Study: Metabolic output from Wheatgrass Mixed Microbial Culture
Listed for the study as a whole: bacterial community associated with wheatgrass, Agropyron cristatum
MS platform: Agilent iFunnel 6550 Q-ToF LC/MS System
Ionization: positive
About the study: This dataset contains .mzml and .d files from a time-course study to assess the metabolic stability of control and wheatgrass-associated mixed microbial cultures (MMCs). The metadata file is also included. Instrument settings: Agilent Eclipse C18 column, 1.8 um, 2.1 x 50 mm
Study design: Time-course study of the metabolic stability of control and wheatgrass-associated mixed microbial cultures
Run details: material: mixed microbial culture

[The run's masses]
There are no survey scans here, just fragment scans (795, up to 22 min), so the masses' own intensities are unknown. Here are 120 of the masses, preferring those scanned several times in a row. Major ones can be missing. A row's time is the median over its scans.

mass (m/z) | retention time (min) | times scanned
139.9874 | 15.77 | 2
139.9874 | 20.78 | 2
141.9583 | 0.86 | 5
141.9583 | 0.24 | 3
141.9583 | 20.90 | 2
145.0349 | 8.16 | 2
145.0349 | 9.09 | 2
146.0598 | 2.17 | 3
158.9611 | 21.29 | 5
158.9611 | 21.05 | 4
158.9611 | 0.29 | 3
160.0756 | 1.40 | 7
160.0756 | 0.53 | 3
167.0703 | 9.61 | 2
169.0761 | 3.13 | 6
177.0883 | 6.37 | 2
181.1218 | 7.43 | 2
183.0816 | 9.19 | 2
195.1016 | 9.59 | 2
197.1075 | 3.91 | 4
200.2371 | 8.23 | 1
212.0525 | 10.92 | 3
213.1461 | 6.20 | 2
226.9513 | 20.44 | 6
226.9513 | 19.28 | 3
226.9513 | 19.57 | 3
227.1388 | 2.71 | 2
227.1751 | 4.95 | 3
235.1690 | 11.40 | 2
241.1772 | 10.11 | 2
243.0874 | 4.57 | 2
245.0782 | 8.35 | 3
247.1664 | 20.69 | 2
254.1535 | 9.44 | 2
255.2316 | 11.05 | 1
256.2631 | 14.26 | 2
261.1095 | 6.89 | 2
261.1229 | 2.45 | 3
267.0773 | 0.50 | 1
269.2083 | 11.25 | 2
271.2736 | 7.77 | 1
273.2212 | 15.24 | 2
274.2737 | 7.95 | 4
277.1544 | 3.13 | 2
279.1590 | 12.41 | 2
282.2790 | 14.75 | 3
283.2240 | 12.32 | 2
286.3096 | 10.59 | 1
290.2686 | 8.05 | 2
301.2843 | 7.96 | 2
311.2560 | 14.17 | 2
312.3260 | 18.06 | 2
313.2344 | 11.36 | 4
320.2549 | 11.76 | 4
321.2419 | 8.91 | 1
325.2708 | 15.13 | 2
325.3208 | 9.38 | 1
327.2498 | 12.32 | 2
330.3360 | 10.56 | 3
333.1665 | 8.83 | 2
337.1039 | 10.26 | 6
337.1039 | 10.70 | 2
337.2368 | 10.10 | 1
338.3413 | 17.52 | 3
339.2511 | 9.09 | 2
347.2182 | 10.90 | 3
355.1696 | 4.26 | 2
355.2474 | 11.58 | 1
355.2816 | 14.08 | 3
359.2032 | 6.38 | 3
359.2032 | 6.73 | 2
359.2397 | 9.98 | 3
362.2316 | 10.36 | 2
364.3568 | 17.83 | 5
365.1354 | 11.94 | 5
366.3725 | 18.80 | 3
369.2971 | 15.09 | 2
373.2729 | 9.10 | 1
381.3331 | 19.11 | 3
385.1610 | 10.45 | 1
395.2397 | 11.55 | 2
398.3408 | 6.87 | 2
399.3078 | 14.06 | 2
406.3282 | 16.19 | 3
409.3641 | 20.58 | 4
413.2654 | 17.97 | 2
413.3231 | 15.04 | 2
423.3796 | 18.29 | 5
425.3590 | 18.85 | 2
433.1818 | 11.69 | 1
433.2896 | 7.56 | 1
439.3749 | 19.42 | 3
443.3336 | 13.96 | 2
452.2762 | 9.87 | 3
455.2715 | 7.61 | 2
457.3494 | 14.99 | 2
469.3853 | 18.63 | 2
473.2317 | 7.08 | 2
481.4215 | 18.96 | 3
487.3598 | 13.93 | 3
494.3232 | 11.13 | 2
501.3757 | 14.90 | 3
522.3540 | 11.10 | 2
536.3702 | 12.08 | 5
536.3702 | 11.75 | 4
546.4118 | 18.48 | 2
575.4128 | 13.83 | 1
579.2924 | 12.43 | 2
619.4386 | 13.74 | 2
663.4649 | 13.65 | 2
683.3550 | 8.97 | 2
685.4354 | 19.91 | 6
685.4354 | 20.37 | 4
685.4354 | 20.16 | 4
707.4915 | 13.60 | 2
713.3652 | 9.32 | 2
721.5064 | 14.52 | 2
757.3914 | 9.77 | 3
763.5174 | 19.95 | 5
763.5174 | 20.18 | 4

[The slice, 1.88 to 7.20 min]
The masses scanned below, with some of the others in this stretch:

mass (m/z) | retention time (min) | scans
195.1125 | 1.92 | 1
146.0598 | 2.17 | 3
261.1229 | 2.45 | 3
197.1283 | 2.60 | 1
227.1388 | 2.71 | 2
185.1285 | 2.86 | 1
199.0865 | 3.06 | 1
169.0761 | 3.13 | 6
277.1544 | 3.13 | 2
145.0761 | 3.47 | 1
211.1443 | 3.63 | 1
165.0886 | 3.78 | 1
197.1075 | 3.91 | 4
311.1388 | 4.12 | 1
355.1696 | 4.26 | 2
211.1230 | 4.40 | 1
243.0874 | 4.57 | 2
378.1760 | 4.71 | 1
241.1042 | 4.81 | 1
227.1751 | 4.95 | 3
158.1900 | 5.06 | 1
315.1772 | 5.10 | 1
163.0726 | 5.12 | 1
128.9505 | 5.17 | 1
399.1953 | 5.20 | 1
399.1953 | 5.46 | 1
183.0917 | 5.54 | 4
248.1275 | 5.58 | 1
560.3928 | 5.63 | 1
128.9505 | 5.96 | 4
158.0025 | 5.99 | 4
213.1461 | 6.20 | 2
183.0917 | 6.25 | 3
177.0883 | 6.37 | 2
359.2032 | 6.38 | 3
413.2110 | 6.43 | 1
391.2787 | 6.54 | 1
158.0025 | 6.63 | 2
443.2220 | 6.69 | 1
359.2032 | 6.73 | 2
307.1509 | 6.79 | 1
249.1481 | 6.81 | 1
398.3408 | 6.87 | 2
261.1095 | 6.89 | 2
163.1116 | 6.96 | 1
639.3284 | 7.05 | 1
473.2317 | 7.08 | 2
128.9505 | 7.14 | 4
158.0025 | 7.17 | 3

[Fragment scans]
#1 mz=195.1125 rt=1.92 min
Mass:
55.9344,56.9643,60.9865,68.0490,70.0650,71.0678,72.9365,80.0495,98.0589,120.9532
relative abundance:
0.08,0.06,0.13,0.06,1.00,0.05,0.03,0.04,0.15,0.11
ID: The ion is C10H15N2O2+. Estimated probability 0.99.
Annotated peaks: m/z 98.0589 C5H8NO+ (loss of C5H7NO); m/z 70.0650 C4H8N+; m/z 68.0490 C4H6N+

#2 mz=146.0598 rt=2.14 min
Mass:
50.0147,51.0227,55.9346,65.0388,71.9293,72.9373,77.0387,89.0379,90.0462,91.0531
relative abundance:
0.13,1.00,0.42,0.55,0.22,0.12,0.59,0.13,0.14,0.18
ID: The ion is C9H8NO+. Estimated probability 0.99.
Annotated peaks: m/z 91.0531 C7H7+ (loss of C2HNO); m/z 90.0462 C7H6+•; m/z 89.0379 C7H5+ (loss of C2H3NO); m/z 77.0387 C6H5+ (loss of C3H3NO); m/z 65.0388 C5H5+ (loss of C4H3NO); m/z 51.0227 C4H3+ (loss of C5H5NO); m/z 50.0147 C4H2+•

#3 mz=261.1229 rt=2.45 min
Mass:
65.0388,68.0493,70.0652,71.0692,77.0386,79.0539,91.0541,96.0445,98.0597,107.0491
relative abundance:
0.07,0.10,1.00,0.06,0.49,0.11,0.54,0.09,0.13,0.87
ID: cyclo(tyrosyl-prolyl), O=C1NC(Cc2ccc(O)cc2)C(=O)N2CCCC12 or a close isomer (C14H16N2O3, [M+H]+). Estimated probability 0.92.
Annotated peaks: m/z 107.0491 C7H7O+; m/z 98.0597 C5H8NO+; m/z 96.0445 C5H6NO+; m/z 91.0541 C7H7+; m/z 79.0539 C6H7+; m/z 77.0386 C6H5+; m/z 70.0652 C4H8N+; m/z 68.0493 C4H6N+; m/z 65.0388 C5H5+

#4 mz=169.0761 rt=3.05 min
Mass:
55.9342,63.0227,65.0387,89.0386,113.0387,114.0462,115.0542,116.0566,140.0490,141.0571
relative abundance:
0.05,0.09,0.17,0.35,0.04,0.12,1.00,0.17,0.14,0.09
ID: Formula C11H8N2, ion [M+H]+. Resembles Norharman (c1ccc2c(c1)[nH]c1cnccc12) but not peak for peak; possibly an isomer.
Annotated peaks: m/z 140.0490 C10H6N+ (loss of CH3N); m/z 115.0542 C9H7+ (loss of C2H2N2); m/z 114.0462 C9H6+•; m/z 89.0386 C7H5+ (loss of C4H4N2); m/z 63.0227 C5H3+

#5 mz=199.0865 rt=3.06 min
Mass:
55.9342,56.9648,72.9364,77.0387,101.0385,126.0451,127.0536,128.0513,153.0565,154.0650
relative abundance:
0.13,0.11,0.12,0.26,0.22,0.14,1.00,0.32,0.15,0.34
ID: Likely formula C12H10N2O ([M+H]+, ion C12H11N2O+). Estimated probability 0.97.
Annotated peaks: m/z 154.0650 C11H8N+ (loss of CH3NO); m/z 153.0565 C11H7N+•; m/z 127.0536 C10H7+ (loss of C2H4N2O); m/z 101.0385 C8H5+ (loss of C4H6N2O); m/z 77.0387 C6H5+

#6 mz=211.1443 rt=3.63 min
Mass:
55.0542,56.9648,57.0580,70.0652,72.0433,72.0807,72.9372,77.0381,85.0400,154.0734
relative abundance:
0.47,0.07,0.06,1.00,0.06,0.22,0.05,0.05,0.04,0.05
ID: Likely formula C11H18N2O2 ([M+H]+, ion C11H19N2O2+). Estimated probability 1.00.
Annotated peaks: m/z 85.0400 C3H5N2O+; m/z 77.0381 C6H5+; m/z 72.0807 C4H10N+; m/z 72.0433 C3H6NO+; m/z 70.0652 C4H8N+; m/z 55.0542 C4H7+
Ranked candidates for C11H18N2O2 [M+H]+: 0.18 Cyclo(proline-leucine), CC(C)CC1NC(=O)C2CCCN2C1=O; 0.07 3-(2-methylpropylidene)-6-propan-2-ylpiperazine-2,5-dione, CC(C)C=C1NC(=O)C(C(C)C)NC1=O; 0.03 CC(C)C1NC(=O)C2C(C)CCN2C1=O (in silico); 0.72 not listed

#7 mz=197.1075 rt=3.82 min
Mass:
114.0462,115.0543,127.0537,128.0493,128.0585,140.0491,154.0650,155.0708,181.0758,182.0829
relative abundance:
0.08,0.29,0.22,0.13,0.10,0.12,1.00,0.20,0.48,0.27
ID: Likely formula C13H12N2 ([M+H]+, ion C13H13N2+). Estimated probability 0.98.
Annotated peaks: m/z 182.0829 C12H10N2+•; m/z 181.0758 C12H9N2+ (loss of CH4); m/z 154.0650 C11H8N+ (loss of C2H5N); m/z 140.0491 C10H6N+ (loss of C3H7N); m/z 128.0493 C9H6N+ (loss of C4H7N); m/z 127.0537 C10H7+ (loss of C3H6N2); m/z 115.0543 C9H7+ (loss of C4H6N2)
Ranked candidates for C13H12N2 [M+H]+: 0.44 Ethylbeta-carboline, CCc1nccc2c1[nH]c1ccccc12; 0.56 not listed

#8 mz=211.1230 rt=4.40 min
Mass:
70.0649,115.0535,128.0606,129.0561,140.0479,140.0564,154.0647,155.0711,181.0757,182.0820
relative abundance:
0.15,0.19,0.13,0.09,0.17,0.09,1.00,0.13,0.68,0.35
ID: Tentatively 1-propyl-9H-pyrido[3,4-b]indole, CCCc1nccc2c1[nH]c1ccccc12 (C14H14N2, [M+H]+). This scan alone may not settle the call. Estimated probability 0.61.
Annotated peaks: m/z 181.0757 C12H9N2+ (loss of C2H6); m/z 154.0647 C11H8N+ (loss of C3H7N); m/z 115.0535 C9H7+ (loss of C5H8N2); m/z 70.0649 C4H8N+
Ranked candidates for C14H14N2 [M+H]+: 0.61 1-propyl-9H-pyrido[3,4-b]indole, CCCc1nccc2c1[nH]c1ccccc12; 0.39 not listed

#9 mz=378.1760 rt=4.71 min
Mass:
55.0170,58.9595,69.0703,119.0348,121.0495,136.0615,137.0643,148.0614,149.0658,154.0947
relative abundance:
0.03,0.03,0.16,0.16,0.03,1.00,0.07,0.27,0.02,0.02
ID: Low-mass fragments fit 148.0614 C6H6N5+, 136.0615 C5H6N5+, 69.0703 C5H9+. Commonly read as 136.0615 (protonated adenine), though other structures fit. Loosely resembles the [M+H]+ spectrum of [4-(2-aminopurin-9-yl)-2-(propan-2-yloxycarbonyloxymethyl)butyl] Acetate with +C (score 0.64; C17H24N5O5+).

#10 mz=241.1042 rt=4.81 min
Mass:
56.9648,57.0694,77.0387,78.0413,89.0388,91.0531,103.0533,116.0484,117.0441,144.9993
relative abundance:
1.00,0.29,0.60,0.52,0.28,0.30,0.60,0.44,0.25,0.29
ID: Low-mass fragments fit 117.0441 C7H5N2+, 103.0533 C8H7+, 89.0388 C7H5+, 77.0387 C6H5+, 57.0694 C4H9+.

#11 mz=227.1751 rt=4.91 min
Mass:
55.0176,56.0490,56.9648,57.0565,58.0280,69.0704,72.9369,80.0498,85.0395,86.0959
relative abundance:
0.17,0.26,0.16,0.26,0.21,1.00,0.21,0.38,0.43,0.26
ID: Best ion formula, uncertain: C12H23N2O2+. Estimated probability 0.59.
Annotated peaks: m/z 86.0959 C5H12N+; m/z 85.0395 C3H5N2O+; m/z 80.0498 C5H6N+; m/z 69.0704 C5H9+; m/z 58.0280 C2H4NO+; m/z 56.0490 C3H6N+; m/z 55.0176 C3H3O+
Ranked candidates for C12H22N2O2 [M+H]+: 0.15 1,8-diazacyclotetradeca-7,14-diene-7,14-diol, OC1=NCCCCCC(O)=NCCCCC1; 0.12 Cyclo-(Leu-Ile), CCC(C)C1N=C(O)C(CC(C)C)N=C1O; 0.73 not listed

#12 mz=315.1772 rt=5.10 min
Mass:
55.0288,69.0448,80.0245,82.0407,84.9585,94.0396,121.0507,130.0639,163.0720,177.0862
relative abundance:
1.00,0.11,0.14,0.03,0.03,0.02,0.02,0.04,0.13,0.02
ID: Low-mass fragments fit 69.0448 C3H5N2+, 55.0288 C2H3N2+. Formula candidates: C12H23N6O4+, score 0.24.

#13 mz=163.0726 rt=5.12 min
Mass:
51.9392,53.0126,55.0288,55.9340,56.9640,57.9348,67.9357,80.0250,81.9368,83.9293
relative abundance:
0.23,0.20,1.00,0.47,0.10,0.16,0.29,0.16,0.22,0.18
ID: Best ion formula, uncertain: C6H7N6+. Much of the strong signal is not assigned to this ion.

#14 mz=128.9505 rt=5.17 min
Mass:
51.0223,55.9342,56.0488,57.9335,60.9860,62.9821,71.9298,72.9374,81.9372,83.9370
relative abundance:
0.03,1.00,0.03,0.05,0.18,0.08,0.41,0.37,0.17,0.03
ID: Likely inorganic or metal-containing ion. Estimated probability 0.80.

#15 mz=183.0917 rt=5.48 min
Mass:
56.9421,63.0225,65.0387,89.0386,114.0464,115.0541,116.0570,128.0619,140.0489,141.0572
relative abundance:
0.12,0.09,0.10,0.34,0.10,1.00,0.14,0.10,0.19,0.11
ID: Likely Harman, Cc1nccc2c1[nH]c1ccccc12 (C12H10N2, [M+H]+). Estimated probability 0.79.
Annotated peaks: m/z 141.0572 C10H7N+•; m/z 140.0489 C10H6N+ (loss of C2H5N); m/z 115.0541 C9H7+ (loss of C3H4N2); m/z 114.0464 C9H6+•; m/z 89.0386 C7H5+ (loss of C5H6N2); m/z 65.0387 C5H5+; m/z 63.0225 C5H3+
Ranked candidates for C12H10N2 [M+H]+: 0.79 Harman, Cc1nccc2c1[nH]c1ccccc12; 0.21 not listed

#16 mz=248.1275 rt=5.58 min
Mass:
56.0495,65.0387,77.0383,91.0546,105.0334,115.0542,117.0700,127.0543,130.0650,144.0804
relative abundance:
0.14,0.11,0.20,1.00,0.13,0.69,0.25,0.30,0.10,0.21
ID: Likely formula C14H17NO3 ([M+H]+, ion C14H18NO3+). Estimated probability 0.93.
Annotated peaks: m/z 144.0804 C10H10N+; m/z 130.0650 C9H8N+; m/z 127.0543 C10H7+; m/z 117.0700 C9H9+; m/z 115.0542 C9H7+; m/z 105.0334 C7H5O+; m/z 91.0546 C7H7+; m/z 77.0383 C6H5+; m/z 65.0387 C5H5+; m/z 56.0495 C3H6N+

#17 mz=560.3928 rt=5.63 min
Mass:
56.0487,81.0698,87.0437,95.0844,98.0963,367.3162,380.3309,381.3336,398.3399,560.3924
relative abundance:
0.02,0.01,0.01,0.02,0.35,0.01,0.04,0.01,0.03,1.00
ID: Best ion formula, uncertain: C33H54NO6+. Estimated probability 0.66.
Annotated peaks: m/z 560.3924 C33H54NO6+ (precursor); m/z 398.3399 C27H44NO+; m/z 380.3309 C27H42N+; m/z 98.0963 C6H12N+; m/z 95.0844 C7H11+; m/z 81.0698 C6H9+; m/z 56.0487 C3H6N+

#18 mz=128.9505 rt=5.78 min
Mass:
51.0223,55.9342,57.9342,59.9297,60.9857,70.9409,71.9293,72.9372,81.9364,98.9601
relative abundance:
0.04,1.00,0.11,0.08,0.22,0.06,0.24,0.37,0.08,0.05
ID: Likely inorganic or metal-containing ion. Estimated probability 0.80.

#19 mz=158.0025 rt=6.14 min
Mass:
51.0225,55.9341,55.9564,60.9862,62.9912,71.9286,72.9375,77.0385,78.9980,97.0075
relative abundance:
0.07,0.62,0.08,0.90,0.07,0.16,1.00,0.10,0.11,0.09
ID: Likely inorganic or metal-containing ion. Estimated probability 0.80.

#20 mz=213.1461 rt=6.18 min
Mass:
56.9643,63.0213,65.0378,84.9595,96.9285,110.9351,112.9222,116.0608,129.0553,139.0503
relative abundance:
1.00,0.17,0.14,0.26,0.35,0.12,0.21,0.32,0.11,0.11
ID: Low-mass fragments fit 65.0378 C5H5+.

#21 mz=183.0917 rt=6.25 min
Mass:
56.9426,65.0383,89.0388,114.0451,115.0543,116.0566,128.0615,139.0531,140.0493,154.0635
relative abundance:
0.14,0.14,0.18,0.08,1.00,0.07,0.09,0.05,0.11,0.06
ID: Likely Harman, Cc1nccc2c1[nH]c1ccccc12 (C12H10N2, [M+H]+). Estimated probability 0.77. Class: Harmala alkaloids.
Annotated peaks: m/z 140.0493 C10H6N+ (loss of C2H5N); m/z 139.0531 C11H7+ (loss of CH4N2); m/z 115.0543 C9H7+ (loss of C3H4N2); m/z 89.0388 C7H5+ (loss of C5H6N2); m/z 65.0383 C5H5+
Ranked candidates for C12H10N2 [M+H]+: 0.77 Harman, Cc1nccc2c1[nH]c1ccccc12; 0.23 not listed

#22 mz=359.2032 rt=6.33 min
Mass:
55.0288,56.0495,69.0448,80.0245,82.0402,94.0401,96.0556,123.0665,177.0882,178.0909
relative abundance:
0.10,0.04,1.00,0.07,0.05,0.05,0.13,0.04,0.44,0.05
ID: Low-mass fragments fit 96.0556 C4H6N3+, 69.0448 C3H5N2+, 55.0288 C2H3N2+. Formula candidates: C14H27N6O5+, score 0.19.

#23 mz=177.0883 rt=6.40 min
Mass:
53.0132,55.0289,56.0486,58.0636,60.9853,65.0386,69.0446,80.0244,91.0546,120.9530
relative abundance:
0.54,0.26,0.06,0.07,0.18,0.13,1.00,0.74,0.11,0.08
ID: Formula candidates: C7H9N6+, score 0.72. Top candidate: [M+H]+ of C7H8N6. Assuming C7H9N6+: fragment formulas: 80.0244 C3H2N3+, 69.0446 C3H5N2+, 56.0486 C3H6N+, 55.0289 C2H3N2+, 53.0132 C2HN2+.

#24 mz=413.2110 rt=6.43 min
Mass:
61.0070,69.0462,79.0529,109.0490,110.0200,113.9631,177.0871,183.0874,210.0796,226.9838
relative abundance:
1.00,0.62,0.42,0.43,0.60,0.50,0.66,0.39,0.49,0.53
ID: Tentatively Hexa(methoxymethyl)melamine, COCN(COC)c1nc(N(COC)COC)nc(N(COC)COC)n1 (C15H30N6O6, [M+Na]+). This scan alone may not settle the call. Estimated probability 0.65.
Annotated peaks: m/z 183.0874 C7H11N4O2+
Ranked candidates for C15H30N6O6 [M+Na]+: 0.65 Hexa(methoxymethyl)melamine, COCN(COC)c1nc(N(COC)COC)nc(N(COC)COC)n1; 0.35 not listed

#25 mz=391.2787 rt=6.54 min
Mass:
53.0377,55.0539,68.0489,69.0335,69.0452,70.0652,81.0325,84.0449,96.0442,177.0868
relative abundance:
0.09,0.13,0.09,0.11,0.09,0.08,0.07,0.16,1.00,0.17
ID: Low-mass fragments fit 96.0442 C5H6NO+, 84.0449 C4H6NO+, 70.0652 C4H8N+, 69.0452 C3H5N2+, 69.0335 C4H5O+, 68.0489 C4H6N+, 55.0539 C4H7+. Commonly read as 84.0449 (glutamate or glutamine fragment), though other structures fit.

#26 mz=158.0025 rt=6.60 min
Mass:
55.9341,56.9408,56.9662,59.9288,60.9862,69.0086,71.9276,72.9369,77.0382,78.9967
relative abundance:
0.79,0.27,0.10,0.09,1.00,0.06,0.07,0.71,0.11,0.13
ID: Likely inorganic or metal-containing ion. Estimated probability 0.80.

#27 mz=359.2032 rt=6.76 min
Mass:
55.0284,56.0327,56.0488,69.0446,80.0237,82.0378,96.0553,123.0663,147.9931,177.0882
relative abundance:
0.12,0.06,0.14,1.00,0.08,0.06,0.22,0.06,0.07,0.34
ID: Low-mass fragments fit 123.0663 C5H7N4+, 96.0553 C4H6N3+, 80.0237 C3H2N3+, 69.0446 C3H5N2+, 56.0488 C3H6N+, 55.0284 C2H3N2+. Formula candidates: C14H27N6O5+, score 0.11.

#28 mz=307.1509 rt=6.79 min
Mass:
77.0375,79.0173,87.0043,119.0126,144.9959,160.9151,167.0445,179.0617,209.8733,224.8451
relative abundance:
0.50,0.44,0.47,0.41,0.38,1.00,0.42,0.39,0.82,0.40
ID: Low-mass fragments fit 79.0173 C5H3O+.

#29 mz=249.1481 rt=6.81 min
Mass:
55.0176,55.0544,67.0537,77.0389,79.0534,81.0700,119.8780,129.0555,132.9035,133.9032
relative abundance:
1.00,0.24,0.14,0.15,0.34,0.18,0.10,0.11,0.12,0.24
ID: Likely formula C15H20O3 ([M+H]+, ion C15H21O3+). Estimated probability 0.77.
Annotated peaks: m/z 81.0700 C6H9+; m/z 79.0534 C6H7+; m/z 77.0389 C6H5+; m/z 67.0537 C5H7+; m/z 55.0544 C4H7+; m/z 55.0176 C3H3O+

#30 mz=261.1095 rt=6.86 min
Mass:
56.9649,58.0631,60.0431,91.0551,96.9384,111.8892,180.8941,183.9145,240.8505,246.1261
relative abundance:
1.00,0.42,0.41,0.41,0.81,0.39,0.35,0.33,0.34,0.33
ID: Best ion formula, uncertain: C13H18NaO4+. Much of the strong signal is not assigned to this ion.

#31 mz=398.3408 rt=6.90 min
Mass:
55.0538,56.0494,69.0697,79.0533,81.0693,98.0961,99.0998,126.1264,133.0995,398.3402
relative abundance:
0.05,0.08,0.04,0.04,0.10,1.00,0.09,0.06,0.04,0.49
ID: Tentatively Solanidine, CC1CCC2C(C)C3C(CC4C5CC=C6CC(O)CCC6(C)C5CCC43C)N2C1 or a related isomer (C27H43NO, [M+H]+). Estimated probability 0.65.
Annotated peaks: m/z 398.3402 C27H44NO+ (precursor); m/z 98.0961 C6H12N+; m/z 81.0693 C6H9+; m/z 69.0697 C5H9+; m/z 56.0494 C3H6N+; m/z 55.0538 C4H7+
Ranked candidates for C27H43NO [M+H]+: 0.48 Solanidine, CC1CCC2C(C)C3C(CC4C5CC=C6CC(O)CCC6(C)C5CCC43C)N2C1; 0.07 CC1CCC2C(C)C3(C)C4CCC5C(CC=C6CC(O)CCC65C)C4CC3N2C1; 0.06 CC1CCC2C(C)C3CCC4C5CC=C6CC(O)CCC6(C)C5CCC34CN2C1; 0.05 Veralinine, CC1CCC(C(C)C2(C)CCC3C2=CCC2C3CC=C3CC(O)CCC32C)NC1; 0.04 CC1CCC2C(C)C3CCC4C(CC5C4CC=C4CC(O)CCC45C)C3CN2C1; 0.30 not listed

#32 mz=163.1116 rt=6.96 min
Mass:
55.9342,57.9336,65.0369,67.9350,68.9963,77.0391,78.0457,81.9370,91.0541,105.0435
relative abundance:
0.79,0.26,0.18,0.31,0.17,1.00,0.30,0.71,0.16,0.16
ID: Likely formula C11H14O ([M+H]+, ion C11H15O+). Much of the strong signal is not assigned to this ion.

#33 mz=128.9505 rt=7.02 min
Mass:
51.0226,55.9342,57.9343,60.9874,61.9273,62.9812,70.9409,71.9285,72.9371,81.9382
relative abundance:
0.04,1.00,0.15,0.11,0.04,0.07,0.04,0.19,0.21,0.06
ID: Likely inorganic or metal-containing ion. Estimated probability 0.80.

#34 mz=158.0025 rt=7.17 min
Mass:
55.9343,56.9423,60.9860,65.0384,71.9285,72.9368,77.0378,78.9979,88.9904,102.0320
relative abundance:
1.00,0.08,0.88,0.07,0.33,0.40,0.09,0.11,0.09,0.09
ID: Likely inorganic or metal-containing ion. Estimated probability 0.80.

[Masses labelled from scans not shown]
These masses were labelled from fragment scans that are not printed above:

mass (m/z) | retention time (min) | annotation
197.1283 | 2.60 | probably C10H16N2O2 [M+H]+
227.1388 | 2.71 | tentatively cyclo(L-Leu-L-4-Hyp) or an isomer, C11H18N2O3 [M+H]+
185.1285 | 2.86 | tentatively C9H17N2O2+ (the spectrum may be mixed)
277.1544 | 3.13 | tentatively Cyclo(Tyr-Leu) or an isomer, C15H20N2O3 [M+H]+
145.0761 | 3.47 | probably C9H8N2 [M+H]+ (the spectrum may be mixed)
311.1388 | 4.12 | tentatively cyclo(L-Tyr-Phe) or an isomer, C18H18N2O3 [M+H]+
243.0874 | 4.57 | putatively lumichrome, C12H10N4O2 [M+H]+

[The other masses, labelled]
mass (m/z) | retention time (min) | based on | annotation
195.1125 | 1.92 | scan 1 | C10H15N2O2+
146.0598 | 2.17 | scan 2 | C9H8NO+
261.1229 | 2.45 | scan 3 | cyclo(tyrosyl-prolyl) or an isomer, C14H16N2O3 [M+H]+
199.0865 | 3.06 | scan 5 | probably C12H10N2O [M+H]+
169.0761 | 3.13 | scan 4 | tentatively Norharman or an isomer, C11H8N2 [M+H]+
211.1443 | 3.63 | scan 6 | probably C11H18N2O2 [M+H]+
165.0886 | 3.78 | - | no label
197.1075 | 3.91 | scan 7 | probably C13H12N2 [M+H]+
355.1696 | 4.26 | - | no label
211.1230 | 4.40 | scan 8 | tentatively 1-propyl-9H-pyrido[3,4-b]indole, C14H14N2 [M+H]+
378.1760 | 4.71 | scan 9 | no label
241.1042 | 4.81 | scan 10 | no label
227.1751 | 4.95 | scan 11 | tentatively C12H23N2O2+
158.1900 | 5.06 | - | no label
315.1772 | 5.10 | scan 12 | no label
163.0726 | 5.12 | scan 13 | tentatively C6H7N6+ (the spectrum may be mixed)
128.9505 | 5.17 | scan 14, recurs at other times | probably an inorganic or metal-containing ion (perhaps background, or a peak's tail)
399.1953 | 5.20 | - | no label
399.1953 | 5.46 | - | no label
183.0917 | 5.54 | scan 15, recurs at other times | likely Harman, C12H10N2 [M+H]+ (perhaps background, or a peak's tail)
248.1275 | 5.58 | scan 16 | probably C14H17NO3 [M+H]+
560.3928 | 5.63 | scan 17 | tentatively C33H54NO6+
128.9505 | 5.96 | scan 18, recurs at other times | probably an inorganic or metal-containing ion (perhaps background, or a peak's tail)
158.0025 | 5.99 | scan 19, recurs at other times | probably an inorganic or metal-containing ion (perhaps background, or a peak's tail)
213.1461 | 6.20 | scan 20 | no label
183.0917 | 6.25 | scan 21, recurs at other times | likely Harman, C12H10N2 [M+H]+ (perhaps background, or a peak's tail)
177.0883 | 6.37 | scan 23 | no label
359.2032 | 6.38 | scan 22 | no label
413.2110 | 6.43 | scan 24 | tentatively Hexa(methoxymethyl)melamine, C15H30N6O6 [M+Na]+, usually a lab contaminant
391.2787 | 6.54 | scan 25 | no label
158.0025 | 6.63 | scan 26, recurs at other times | probably an inorganic or metal-containing ion (perhaps background, or a peak's tail)
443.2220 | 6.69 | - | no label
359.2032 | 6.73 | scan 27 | no label
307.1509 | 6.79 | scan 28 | no label
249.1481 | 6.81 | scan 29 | probably C15H20O3 [M+H]+
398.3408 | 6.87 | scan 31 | tentatively Solanidine or an isomer, C27H43NO [M+H]+
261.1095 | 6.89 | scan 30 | tentatively C13H18NaO4+ (the spectrum may be mixed)
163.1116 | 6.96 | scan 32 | probably C11H14O [M+H]+ (the spectrum may be mixed)
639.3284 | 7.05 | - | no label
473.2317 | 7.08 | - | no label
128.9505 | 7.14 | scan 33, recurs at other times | probably an inorganic or metal-containing ion (perhaps background, or a peak's tail)
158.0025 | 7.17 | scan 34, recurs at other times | probably an inorganic or metal-containing ion (perhaps background, or a peak's tail)